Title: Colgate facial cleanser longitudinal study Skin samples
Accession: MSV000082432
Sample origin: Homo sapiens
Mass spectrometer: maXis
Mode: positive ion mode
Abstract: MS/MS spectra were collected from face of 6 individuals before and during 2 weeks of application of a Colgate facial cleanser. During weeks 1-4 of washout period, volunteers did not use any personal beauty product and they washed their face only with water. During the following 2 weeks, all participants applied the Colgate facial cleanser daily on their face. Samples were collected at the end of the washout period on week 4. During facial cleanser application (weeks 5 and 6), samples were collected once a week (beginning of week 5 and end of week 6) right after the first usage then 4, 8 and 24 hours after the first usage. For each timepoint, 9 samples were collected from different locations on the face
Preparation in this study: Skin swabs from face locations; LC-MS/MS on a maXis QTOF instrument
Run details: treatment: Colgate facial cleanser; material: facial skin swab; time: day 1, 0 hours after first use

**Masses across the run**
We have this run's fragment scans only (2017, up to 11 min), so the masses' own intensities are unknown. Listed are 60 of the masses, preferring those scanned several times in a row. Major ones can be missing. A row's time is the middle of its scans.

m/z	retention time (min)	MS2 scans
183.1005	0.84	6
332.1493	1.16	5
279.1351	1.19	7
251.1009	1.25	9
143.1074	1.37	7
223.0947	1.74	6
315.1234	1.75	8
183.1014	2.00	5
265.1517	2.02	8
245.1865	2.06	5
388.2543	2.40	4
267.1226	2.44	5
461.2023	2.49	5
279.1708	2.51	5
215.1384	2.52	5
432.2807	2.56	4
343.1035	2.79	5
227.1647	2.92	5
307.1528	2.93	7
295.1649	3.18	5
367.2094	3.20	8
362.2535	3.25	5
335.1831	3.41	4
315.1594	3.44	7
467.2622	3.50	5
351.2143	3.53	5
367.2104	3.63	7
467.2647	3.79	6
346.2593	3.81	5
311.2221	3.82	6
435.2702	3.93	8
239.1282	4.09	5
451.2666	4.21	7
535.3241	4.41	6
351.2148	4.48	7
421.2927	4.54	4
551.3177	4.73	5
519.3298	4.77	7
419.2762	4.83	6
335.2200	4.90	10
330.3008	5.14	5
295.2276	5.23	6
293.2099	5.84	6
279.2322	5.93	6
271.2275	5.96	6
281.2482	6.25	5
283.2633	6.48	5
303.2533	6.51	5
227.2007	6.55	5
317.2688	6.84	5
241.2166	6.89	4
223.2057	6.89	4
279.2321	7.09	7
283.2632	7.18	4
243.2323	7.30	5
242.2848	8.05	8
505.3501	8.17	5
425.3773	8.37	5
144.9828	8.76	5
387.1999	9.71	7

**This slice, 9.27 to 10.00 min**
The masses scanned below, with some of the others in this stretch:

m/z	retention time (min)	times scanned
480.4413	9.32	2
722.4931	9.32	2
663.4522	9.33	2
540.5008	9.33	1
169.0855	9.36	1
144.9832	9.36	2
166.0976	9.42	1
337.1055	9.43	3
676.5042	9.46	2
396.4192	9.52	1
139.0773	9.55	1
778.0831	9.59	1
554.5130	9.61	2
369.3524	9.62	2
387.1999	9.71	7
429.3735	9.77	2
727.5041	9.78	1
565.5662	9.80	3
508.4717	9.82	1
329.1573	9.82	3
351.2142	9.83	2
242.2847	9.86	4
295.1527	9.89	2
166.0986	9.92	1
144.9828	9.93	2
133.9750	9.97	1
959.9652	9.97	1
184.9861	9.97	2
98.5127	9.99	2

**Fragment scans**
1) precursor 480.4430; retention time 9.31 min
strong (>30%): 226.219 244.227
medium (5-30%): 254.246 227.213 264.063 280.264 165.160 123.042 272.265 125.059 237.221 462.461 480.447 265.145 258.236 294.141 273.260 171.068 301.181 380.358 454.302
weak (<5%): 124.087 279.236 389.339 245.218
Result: Tentative composition C30H58NO3+. This scan alone may not settle the call.

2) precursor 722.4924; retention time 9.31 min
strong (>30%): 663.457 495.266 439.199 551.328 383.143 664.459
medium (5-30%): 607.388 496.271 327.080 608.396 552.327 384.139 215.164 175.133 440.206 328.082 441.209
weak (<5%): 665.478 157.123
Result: Tentative composition C44H69NO5P+.
Annotated peaks: 157.123: C9H17O2+ | 439.199: C26H32O4P+ | 495.266: C30H40O4P+ | 551.328: C34H48O4P+ | 552.327: C33H47NO4P+ | 607.388: C38H56O4P+ | 663.457: C42H64O4P+

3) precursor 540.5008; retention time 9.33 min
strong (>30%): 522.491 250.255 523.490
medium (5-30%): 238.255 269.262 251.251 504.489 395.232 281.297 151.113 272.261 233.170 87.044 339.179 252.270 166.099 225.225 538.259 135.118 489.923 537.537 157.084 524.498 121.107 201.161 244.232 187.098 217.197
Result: Composition C33H66NO4+; not identified further. This scan alone may not settle the call.

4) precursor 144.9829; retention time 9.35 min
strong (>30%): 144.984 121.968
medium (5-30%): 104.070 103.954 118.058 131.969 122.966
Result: Likely chromium adduct ion: CrC2H7NO3+.

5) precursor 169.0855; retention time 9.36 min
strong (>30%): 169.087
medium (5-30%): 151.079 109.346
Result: Tentative composition C9H13O3+. This scan alone may not settle the call.

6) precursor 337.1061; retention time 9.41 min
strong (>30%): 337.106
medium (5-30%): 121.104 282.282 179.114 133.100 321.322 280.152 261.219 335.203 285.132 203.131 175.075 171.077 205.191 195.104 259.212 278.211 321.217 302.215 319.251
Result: Tentative composition C18H18NaO5+. This scan alone may not settle the call. Some main peaks are unassigned, so the spectrum may be mixed.

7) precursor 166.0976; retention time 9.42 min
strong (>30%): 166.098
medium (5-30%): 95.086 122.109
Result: Tentative composition C8H12N3O+. This scan alone may not settle the call.
Annotated peaks: 95.086: C7H11+ | 166.098: precursor

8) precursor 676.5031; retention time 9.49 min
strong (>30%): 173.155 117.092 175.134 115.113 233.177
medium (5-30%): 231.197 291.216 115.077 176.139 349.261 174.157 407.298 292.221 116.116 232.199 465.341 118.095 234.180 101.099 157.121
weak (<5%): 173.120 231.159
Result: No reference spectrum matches. No formula scored well. Small ions: 117.092 C6H13O2+, 115.113 C7H15O+.

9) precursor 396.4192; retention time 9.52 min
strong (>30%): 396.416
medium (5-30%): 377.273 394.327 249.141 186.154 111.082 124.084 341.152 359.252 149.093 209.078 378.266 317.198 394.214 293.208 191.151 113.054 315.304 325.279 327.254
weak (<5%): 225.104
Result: Tentative composition C26H54NO+. This scan alone may not settle the call. Some main peaks are unassigned, so the spectrum may be mixed.

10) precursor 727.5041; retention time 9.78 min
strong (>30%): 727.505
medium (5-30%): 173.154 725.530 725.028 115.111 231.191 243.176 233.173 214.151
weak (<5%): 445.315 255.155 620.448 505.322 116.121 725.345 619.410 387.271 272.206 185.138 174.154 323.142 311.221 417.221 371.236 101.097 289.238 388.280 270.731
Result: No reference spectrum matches. No formula scored well. Small ions: 173.154 C10H21O2+, 101.097 C6H13O+.

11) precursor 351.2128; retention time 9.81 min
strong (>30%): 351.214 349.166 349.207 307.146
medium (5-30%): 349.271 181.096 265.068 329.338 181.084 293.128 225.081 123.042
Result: Tentative composition C18H32NaO5+. This spectrum alone may not be enough to confirm it. Some main peaks are unassigned, so the spectrum may be mixed.

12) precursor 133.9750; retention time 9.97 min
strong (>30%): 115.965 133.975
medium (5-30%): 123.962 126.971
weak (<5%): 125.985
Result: Likely inorganic or metal-containing ion. This scan alone may not settle the call.

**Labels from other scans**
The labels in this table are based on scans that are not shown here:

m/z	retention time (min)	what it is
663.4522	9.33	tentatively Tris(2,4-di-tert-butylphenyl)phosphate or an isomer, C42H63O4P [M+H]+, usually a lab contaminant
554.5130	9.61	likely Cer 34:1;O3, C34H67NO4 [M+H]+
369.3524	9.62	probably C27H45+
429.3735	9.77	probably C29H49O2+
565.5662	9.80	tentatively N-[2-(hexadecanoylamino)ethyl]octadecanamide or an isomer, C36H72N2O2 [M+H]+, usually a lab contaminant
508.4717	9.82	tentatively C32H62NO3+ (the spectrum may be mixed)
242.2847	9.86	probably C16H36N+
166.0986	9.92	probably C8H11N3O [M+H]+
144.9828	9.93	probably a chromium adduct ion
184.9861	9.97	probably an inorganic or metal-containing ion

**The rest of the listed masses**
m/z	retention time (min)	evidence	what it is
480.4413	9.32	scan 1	tentatively C30H58NO3+
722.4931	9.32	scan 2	tentatively C44H69NO5P+
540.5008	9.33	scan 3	probably C33H66NO4+
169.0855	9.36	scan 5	tentatively C9H13O3+
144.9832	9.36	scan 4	probably a chromium adduct ion
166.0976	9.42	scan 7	tentatively C8H12N3O+
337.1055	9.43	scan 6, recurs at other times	tentatively C18H18NaO5+ (the spectrum may be mixed) (perhaps background, or a peak's tail)
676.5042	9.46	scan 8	unlabelled
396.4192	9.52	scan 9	tentatively C26H54NO+ (the spectrum may be mixed)
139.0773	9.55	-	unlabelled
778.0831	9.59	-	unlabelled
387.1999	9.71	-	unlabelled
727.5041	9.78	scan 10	unlabelled
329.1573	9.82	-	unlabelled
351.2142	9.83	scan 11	tentatively C18H32NaO5+ (the spectrum may be mixed)
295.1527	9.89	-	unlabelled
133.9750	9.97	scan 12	probably an inorganic or metal-containing ion
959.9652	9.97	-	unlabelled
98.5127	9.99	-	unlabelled